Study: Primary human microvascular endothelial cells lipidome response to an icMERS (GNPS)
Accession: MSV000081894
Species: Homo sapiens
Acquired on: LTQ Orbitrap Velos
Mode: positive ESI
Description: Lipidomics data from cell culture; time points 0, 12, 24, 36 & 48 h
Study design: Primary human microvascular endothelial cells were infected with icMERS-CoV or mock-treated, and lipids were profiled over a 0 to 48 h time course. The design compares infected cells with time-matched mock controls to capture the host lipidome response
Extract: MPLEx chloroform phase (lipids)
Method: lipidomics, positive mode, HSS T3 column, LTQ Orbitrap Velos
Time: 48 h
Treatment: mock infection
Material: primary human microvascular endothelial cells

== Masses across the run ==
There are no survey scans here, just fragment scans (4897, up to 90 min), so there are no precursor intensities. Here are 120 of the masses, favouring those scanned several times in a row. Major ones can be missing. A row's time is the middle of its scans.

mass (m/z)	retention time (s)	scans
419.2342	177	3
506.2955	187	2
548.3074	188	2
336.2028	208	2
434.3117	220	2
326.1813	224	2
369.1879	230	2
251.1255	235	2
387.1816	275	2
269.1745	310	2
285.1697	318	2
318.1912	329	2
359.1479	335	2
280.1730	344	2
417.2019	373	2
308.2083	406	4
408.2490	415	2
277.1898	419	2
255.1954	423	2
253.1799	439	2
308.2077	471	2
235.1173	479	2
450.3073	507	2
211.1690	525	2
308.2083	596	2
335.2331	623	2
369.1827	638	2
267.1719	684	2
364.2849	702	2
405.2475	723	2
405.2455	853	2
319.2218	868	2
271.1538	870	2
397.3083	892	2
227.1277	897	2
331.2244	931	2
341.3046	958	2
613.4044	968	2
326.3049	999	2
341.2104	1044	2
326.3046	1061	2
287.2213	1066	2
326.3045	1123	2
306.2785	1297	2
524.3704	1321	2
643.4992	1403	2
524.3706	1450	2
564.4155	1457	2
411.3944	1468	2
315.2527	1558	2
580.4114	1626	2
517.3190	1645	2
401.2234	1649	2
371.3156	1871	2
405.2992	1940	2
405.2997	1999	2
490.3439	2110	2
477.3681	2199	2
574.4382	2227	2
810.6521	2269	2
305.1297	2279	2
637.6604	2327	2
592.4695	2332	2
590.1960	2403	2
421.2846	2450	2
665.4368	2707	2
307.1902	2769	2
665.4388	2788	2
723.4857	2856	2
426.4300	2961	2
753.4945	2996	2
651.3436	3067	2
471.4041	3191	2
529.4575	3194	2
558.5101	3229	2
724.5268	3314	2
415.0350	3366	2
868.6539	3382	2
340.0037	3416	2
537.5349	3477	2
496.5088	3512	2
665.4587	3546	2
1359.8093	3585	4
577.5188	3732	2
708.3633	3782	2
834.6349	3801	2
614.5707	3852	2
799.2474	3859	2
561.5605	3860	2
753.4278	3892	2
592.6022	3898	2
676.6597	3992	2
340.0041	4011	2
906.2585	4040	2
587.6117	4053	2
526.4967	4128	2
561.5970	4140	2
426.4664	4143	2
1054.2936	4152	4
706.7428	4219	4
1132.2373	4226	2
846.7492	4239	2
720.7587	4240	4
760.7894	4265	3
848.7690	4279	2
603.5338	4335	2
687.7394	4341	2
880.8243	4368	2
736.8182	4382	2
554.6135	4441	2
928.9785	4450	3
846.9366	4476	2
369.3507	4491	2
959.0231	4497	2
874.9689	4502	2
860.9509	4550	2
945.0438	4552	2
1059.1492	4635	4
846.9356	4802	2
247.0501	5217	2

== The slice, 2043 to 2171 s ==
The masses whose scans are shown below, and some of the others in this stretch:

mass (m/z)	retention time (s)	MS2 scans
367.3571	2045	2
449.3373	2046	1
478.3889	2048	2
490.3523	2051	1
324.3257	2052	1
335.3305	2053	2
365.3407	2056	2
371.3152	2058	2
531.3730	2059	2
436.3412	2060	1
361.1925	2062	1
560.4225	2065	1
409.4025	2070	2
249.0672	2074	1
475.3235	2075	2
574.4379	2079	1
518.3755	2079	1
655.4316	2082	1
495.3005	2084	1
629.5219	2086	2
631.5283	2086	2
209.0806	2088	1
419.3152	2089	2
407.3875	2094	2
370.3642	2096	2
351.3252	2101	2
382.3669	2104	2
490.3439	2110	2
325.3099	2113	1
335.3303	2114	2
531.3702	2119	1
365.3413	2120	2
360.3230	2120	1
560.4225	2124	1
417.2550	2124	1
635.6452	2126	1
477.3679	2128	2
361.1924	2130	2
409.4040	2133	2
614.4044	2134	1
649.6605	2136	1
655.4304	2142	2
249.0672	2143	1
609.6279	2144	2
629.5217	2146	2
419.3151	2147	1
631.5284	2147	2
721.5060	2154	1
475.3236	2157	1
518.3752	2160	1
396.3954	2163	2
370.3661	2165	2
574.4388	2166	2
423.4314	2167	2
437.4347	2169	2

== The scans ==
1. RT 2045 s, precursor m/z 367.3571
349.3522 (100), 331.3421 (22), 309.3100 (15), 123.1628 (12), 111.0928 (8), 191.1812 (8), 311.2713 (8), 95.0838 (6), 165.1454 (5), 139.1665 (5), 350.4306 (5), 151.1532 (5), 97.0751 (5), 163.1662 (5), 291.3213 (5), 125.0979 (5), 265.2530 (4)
Best ion formula, uncertain: C24H47O2+. Much of the strong signal is not assigned to this ion.

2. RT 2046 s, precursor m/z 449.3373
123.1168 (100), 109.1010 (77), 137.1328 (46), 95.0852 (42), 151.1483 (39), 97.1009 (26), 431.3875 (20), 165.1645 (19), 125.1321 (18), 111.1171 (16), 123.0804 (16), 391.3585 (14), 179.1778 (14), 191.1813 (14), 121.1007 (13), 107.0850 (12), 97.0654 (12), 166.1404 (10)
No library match. Tentative formulas, best first: C26H45N2O4+ 0.61. The first would be C26H44N2O4 as [M+H]+. Assuming C26H45N2O4+: peaks explained: 165.1645 C12H21+, 151.1483 C11H19+, 137.1328 C10H17+, 125.1321 C9H17+, 123.1168 C9H15+, 123.0804 C8H11O+, 121.1007 C9H13+, 111.1171 C8H15+, 109.1010 C8H13+, 107.0850 C8H11+, 97.1009 C7H13+, 97.0654 C6H9O+, 95.0852 C7H11+.

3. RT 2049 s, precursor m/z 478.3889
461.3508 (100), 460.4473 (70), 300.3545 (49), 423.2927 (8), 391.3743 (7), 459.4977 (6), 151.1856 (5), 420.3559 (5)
Best ion formula, uncertain: C29H52NO4+.

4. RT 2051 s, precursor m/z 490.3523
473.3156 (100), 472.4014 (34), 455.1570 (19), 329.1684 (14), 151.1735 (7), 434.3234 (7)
Best ion formula, uncertain: C29H48NO5+. A better scan would help confirm this.

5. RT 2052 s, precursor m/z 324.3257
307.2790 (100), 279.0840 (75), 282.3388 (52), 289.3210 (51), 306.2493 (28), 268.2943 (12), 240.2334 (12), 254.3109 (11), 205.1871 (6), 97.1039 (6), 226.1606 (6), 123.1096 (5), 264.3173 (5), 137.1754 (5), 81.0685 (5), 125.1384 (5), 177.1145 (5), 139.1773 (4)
Best ion formula, uncertain: C21H42NO+. A better scan would help confirm this. Much of the strong signal is not assigned to this ion.

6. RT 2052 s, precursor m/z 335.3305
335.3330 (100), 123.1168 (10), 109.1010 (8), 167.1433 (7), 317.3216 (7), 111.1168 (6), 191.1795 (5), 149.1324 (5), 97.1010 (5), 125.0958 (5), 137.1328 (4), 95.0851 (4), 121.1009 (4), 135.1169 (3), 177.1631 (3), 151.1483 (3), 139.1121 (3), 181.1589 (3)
Composition C23H43O+; not identified further.
Assigned peaks:
- 335.3330 C23H43O+ precursor
- 317.3216 C23H41+
- 191.1795 C14H23+
- 181.1589 C12H21O+
- 177.1631 C13H21+
- 167.1433 C11H19O+
- 151.1483 C11H19+
- 149.1324 C11H17+
- 139.1121 C9H15O+
- 137.1328 C10H17+
- 135.1169 C10H15+
- 125.0958 C8H13O+
- 123.1168 C9H15+
- 121.1009 C9H13+
- 111.1168 C8H15+
- 109.1010 C8H13+
- 97.1010 C7H13+
- 95.0851 C7H11+

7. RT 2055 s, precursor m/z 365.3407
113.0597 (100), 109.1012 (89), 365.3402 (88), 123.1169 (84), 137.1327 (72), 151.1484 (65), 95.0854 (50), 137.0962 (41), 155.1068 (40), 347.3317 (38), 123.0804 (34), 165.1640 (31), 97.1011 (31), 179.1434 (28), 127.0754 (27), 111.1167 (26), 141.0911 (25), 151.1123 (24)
Composition C24H45O2+; not identified further.
Assigned peaks:
- 365.3402 C24H45O2+ precursor
- 347.3317 C24H43O+
- 179.1434 C12H19O+
- 165.1640 C12H21+
- 155.1068 C9H15O2+
- 151.1484 C11H19+
- 151.1123 C10H15O+
- 141.0911 C8H13O2+
- 137.1327 C10H17+
- 137.0962 C9H13O+
- 127.0754 C7H11O2+
- 123.1169 C9H15+
- 123.0804 C8H11O+
- 113.0597 C6H9O2+
- 111.1167 C8H15+
- 109.1012 C8H13+
- 97.1011 C7H13+
- 95.0854 C7H11+

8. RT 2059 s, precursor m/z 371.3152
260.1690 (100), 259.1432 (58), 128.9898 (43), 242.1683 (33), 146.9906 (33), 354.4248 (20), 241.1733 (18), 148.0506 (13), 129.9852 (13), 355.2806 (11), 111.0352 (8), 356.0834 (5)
Composition C22H43O4+; not identified further. A better scan would help confirm this. Much of the strong signal is not assigned to this ion.

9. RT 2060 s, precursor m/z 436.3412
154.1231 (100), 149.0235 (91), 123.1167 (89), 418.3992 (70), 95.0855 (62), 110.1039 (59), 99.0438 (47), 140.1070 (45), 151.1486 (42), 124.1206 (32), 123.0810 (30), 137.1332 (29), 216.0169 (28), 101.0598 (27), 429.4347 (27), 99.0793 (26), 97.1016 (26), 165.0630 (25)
Best ion formula, uncertain: C26H46NO4+.
Assigned peaks:
- 154.1231 C9H16NO+
- 151.1486 C11H19+
- 149.0235 C8H5O3+
- 140.1070 C8H14NO+
- 137.1332 C10H17+
- 123.1167 C9H15+
- 123.0810 C8H11O+
- 101.0598 C5H9O2+
- 99.0438 C5H7O2+
- 97.1016 C7H13+
- 95.0855 C7H11+

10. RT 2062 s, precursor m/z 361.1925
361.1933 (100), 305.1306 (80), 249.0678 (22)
Best ion formula, uncertain: C21H30O3P+. Likely class: Benzene and substituted derivatives.
Assigned peaks:
- 361.1933 C21H30O3P+ precursor
- 305.1306 C17H22O3P+
- 249.0678 C13H14O3P+
Candidates for C21H29O3P [M+H]+, with the chance of each:
- 0.13 CC(C)(C)c1ccc(OP(C)(=O)Oc2ccc(C(C)(C)C)cc2)cc1
- 0.03 CC(C)(C)c1ccccc1OP(C)(=O)Oc1ccccc1C(C)(C)C (in silico)
- 0.84 something else

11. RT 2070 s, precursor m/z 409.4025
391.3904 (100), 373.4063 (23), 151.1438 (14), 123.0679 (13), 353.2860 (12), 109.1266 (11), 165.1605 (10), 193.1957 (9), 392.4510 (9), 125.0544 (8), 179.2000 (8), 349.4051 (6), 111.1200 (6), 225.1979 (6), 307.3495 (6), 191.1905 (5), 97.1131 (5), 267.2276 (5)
Composition C27H53O2+; not identified further. A better scan would help confirm this.

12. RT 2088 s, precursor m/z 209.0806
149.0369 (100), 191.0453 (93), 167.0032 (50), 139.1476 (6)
Best ion formula, uncertain: C11H13O4+. A better scan would help confirm this. Much of the strong signal is not assigned to this ion.

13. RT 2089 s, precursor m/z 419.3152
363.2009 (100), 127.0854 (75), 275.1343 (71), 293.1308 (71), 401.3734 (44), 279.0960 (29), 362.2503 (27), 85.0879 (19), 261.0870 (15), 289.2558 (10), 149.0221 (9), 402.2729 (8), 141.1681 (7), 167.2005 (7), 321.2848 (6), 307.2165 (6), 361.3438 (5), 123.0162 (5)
Best ion formula, uncertain: C26H43O4+. A better scan would help confirm this. Much of the strong signal is not assigned to this ion.

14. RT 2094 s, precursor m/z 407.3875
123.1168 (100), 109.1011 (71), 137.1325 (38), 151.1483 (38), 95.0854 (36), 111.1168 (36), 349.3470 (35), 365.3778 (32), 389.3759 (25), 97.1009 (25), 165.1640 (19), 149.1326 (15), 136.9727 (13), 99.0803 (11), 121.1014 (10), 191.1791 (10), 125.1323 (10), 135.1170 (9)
Ion C27H51O2+, likely [M+H]+ of C27H50O2; structure open.
Assigned peaks:
- 389.3759 C27H49O+
- 365.3778 C25H49O+
- 349.3470 C24H45O+
- 191.1791 C14H23+
- 165.1640 C12H21+
- 151.1483 C11H19+
- 149.1326 C11H17+
- 137.1325 C10H17+
- 135.1170 C10H15+
- 125.1323 C9H17+
- 123.1168 C9H15+
- 121.1014 C9H13+
- 111.1168 C8H15+
- 109.1011 C8H13+
- 99.0803 C6H11O+
- 97.1009 C7H13+
- 95.0854 C7H11+

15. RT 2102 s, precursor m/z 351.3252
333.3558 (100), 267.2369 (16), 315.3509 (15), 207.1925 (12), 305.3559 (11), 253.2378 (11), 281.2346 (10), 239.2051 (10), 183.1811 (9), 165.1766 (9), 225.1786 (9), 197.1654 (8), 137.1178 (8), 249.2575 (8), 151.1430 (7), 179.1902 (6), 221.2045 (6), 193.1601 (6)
Composition C23H43O2+; not identified further. A better scan would help confirm this. Much of the strong signal is not assigned to this ion.

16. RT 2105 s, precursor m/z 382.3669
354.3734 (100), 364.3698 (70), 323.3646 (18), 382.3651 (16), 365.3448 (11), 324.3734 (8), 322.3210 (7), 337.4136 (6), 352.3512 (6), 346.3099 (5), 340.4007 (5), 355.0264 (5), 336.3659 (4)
Composition C24H48NO2+; not identified further.
Assigned peaks:
- 382.3651 C24H48NO2+ precursor
- 354.3734 C23H48NO+

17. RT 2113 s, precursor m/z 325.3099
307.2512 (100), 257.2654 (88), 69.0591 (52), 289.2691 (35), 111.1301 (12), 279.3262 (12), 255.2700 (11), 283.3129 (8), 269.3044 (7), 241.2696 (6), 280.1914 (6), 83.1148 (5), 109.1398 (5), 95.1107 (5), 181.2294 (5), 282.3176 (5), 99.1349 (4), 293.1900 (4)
Best ion formula, uncertain: C21H41O2+. A better scan would help confirm this. Much of the strong signal is not assigned to this ion.

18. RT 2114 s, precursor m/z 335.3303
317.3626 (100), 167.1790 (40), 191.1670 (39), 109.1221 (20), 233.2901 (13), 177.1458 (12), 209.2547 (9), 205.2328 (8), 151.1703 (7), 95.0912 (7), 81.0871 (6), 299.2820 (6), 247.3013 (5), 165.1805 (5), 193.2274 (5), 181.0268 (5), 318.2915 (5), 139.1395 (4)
Composition C23H43O+; not identified further. A better scan would help confirm this. Much of the strong signal is not assigned to this ion.

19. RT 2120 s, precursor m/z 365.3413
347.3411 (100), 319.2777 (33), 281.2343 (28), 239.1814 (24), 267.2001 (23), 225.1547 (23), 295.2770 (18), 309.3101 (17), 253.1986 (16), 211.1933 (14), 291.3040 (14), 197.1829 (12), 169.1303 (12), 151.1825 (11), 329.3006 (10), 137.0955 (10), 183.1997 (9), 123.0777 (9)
Composition C24H45O2+; not identified further. A better scan would help confirm this. Much of the strong signal is not assigned to this ion.

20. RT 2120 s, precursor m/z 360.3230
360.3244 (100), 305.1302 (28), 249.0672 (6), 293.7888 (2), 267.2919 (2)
Composition C22H43NNaO+; not identified further. Another ion of the same compound would help confirm this.

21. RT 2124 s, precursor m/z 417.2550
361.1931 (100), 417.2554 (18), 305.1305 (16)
Ion C25H38O3P+, likely [M+H]+ of C25H37O3P; structure open. A better scan would help confirm this.
Assigned peaks:
- 417.2554 C25H38O3P+ precursor
- 361.1931 C21H30O3P+
- 305.1305 C17H22O3P+
Candidates for C25H37O3P [M+H]+, with the chance of each:
- 0.06 CC(C)(C)c1ccc(OP(C)(=O)Oc2ccc(C(C)(C)C)cc2C(C)(C)C)cc1 (in silico)
- 0.04 Cc1ccc(OP(O)Oc2ccc(C(C)(C)C)cc2C(C)(C)C)c(C(C)(C)C)c1
- 0.03 Cc1cc(C(C)(C)C)ccc1OP(O)Oc1ccc(C(C)(C)C)cc1C(C)(C)C
- 0.87 something else

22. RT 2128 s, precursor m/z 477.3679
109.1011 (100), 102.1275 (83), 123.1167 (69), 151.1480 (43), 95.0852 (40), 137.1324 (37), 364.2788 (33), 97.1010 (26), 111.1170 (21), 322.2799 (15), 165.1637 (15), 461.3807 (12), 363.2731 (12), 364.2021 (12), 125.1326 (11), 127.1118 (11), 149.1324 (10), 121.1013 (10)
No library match. Tentative formulas, best first: C28H49N2O4+ 0.58. The first would be C28H48N2O4 as [M+H]+. Assuming C28H49N2O4+: assigned ions: 165.1637 C12H21+, 151.1480 C11H19+, 149.1324 C11H17+, 137.1324 C10H17+, 127.1118 C8H15O+, 125.1326 C9H17+, 123.1167 C9H15+, 121.1013 C9H13+, 111.1170 C8H15+, 109.1011 C8H13+, 102.1275 C6H16N+, 97.1010 C7H13+, 95.0852 C7H11+.

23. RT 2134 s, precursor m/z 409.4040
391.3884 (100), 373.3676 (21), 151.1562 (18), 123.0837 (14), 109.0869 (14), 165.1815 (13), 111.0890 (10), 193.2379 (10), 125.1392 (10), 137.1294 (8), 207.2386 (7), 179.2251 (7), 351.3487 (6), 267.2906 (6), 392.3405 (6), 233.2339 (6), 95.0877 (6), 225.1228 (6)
Composition C27H53O2+; not identified further. A better scan would help confirm this. Much of the strong signal is not assigned to this ion.

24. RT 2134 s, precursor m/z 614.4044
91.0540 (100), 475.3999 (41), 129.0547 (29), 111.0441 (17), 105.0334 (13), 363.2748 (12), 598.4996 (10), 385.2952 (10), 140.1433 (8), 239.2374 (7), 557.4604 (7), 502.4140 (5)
Best ion formula, uncertain: C36H56NO7+.
Assigned peaks:
- 475.3999 C30H53NO3+•
- 385.2952 C22H41O5+
- 363.2748 C19H39O6+
- 239.2374 C16H31O+
- 129.0547 C6H9O3+
- 111.0441 C6H7O2+
- 105.0334 C7H5O+
- 91.0540 C7H7+

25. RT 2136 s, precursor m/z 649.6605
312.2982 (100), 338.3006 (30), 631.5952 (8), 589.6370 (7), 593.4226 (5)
Best ion formula, uncertain: C42H85N2O2+. A better scan would help confirm this. Much of the strong signal is not assigned to this ion.

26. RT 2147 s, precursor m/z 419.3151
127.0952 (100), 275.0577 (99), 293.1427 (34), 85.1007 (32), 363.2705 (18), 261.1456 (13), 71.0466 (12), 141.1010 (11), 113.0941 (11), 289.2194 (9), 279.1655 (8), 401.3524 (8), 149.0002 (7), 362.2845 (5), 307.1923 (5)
Best ion formula, uncertain: C26H43O4+. A better scan would help confirm this. Much of the strong signal is not assigned to this ion.

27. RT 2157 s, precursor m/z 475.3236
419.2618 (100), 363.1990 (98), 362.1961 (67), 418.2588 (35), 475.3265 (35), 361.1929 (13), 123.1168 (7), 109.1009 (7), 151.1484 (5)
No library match. Formula: undetermined. Mass differences fit C4H8 to 419.2618. Low-mass fragments fit 151.1484 C11H19+, 123.1168 C9H15+, 109.1009 C8H13+.

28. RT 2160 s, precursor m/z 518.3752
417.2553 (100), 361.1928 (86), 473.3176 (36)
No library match. Tentative formulas, best first: C31H53NO3P+ 0.20. Mass differences fit C2H7N to 473.3176.

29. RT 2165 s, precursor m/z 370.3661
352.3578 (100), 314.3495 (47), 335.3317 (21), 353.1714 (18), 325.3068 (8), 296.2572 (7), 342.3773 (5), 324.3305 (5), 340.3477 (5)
Best ion formula, uncertain: C23H48NO2+.
Assigned peaks:
- 352.3578 C23H46NO+
- 335.3317 C23H43O+

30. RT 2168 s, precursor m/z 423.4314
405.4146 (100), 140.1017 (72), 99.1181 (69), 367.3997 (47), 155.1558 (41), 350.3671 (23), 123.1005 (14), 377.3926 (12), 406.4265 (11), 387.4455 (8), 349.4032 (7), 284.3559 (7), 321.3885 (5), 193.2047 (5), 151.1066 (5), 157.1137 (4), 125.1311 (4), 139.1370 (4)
Best ion formula, uncertain: C27H55N2O+. A better scan would help confirm this.

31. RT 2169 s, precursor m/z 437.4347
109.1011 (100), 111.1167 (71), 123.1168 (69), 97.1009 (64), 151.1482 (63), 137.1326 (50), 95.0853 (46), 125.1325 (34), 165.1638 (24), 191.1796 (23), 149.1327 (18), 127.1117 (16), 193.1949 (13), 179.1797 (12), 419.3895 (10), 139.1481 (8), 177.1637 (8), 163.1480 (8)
Ion C29H57O2+, likely [M+H]+ of C29H56O2; structure open.
Assigned peaks:
- 193.1949 C14H25+
- 191.1796 C14H23+
- 179.1797 C13H23+
- 177.1637 C13H21+
- 165.1638 C12H21+
- 163.1480 C12H19+
- 151.1482 C11H19+
- 149.1327 C11H17+
- 139.1481 C10H19+
- 137.1326 C10H17+
- 127.1117 C8H15O+
- 125.1325 C9H17+
- 123.1168 C9H15+
- 111.1167 C8H15+
- 109.1011 C8H13+
- 97.1009 C7H13+
- 95.0853 C7H11+

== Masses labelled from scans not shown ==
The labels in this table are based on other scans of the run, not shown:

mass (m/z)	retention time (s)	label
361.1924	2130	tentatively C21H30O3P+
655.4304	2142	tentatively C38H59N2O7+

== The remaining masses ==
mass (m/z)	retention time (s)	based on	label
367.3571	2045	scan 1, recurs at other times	tentatively C24H47O2+ (the spectrum may be mixed) (perhaps background, or a peak's tail)
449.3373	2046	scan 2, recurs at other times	unknown (perhaps background, or a peak's tail)
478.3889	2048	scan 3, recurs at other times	tentatively C29H52NO4+ (perhaps background, or a peak's tail)
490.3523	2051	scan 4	tentatively C29H48NO5+
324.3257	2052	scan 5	tentatively C21H42NO+ (the spectrum may be mixed)
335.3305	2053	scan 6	C23H43O+
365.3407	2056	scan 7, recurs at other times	C24H45O2+ (perhaps background, or a peak's tail)
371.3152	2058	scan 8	probably C22H43O4+ (the spectrum may be mixed)
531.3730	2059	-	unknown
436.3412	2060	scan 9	tentatively C26H46NO4+
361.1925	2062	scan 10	tentatively C21H30O3P+
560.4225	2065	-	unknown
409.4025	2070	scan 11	probably C27H53O2+
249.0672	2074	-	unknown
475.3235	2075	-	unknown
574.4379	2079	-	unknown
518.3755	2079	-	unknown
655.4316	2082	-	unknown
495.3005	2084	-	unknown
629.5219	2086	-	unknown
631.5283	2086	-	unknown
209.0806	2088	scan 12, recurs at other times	tentatively C11H13O4+ (the spectrum may be mixed) (perhaps background, or a peak's tail)
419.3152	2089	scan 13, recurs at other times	tentatively C26H43O4+ (the spectrum may be mixed) (perhaps background, or a peak's tail)
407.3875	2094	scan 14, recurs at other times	probably C27H50O2 [M+H]+ (perhaps background, or a peak's tail)
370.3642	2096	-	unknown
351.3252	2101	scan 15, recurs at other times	probably C23H43O2+ (the spectrum may be mixed) (perhaps background, or a peak's tail)
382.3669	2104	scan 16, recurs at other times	C24H48NO2+ (perhaps background, or a peak's tail)
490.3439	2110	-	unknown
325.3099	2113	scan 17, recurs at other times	tentatively C21H41O2+ (the spectrum may be mixed) (perhaps background, or a peak's tail)
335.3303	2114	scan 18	probably C23H43O+ (the spectrum may be mixed)
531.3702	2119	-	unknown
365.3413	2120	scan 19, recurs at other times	probably C24H45O2+ (the spectrum may be mixed) (perhaps background, or a peak's tail)
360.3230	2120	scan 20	probably C22H43NNaO+
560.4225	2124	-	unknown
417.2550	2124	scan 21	probably C25H37O3P [M+H]+
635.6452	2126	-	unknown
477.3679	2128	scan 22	unknown
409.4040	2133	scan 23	probably C27H53O2+ (the spectrum may be mixed)
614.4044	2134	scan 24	tentatively C36H56NO7+
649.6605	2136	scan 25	tentatively C42H85N2O2+ (the spectrum may be mixed)
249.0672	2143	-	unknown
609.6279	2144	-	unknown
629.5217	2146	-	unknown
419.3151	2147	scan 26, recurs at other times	tentatively C26H43O4+ (the spectrum may be mixed) (perhaps background, or a peak's tail)
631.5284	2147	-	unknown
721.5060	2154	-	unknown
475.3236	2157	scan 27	unknown
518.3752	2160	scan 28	unknown
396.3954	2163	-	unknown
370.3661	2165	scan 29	tentatively C23H48NO2+
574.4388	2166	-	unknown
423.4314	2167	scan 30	tentatively C27H55N2O+
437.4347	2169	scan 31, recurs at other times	probably C29H56O2 [M+H]+ (perhaps background, or a peak's tail)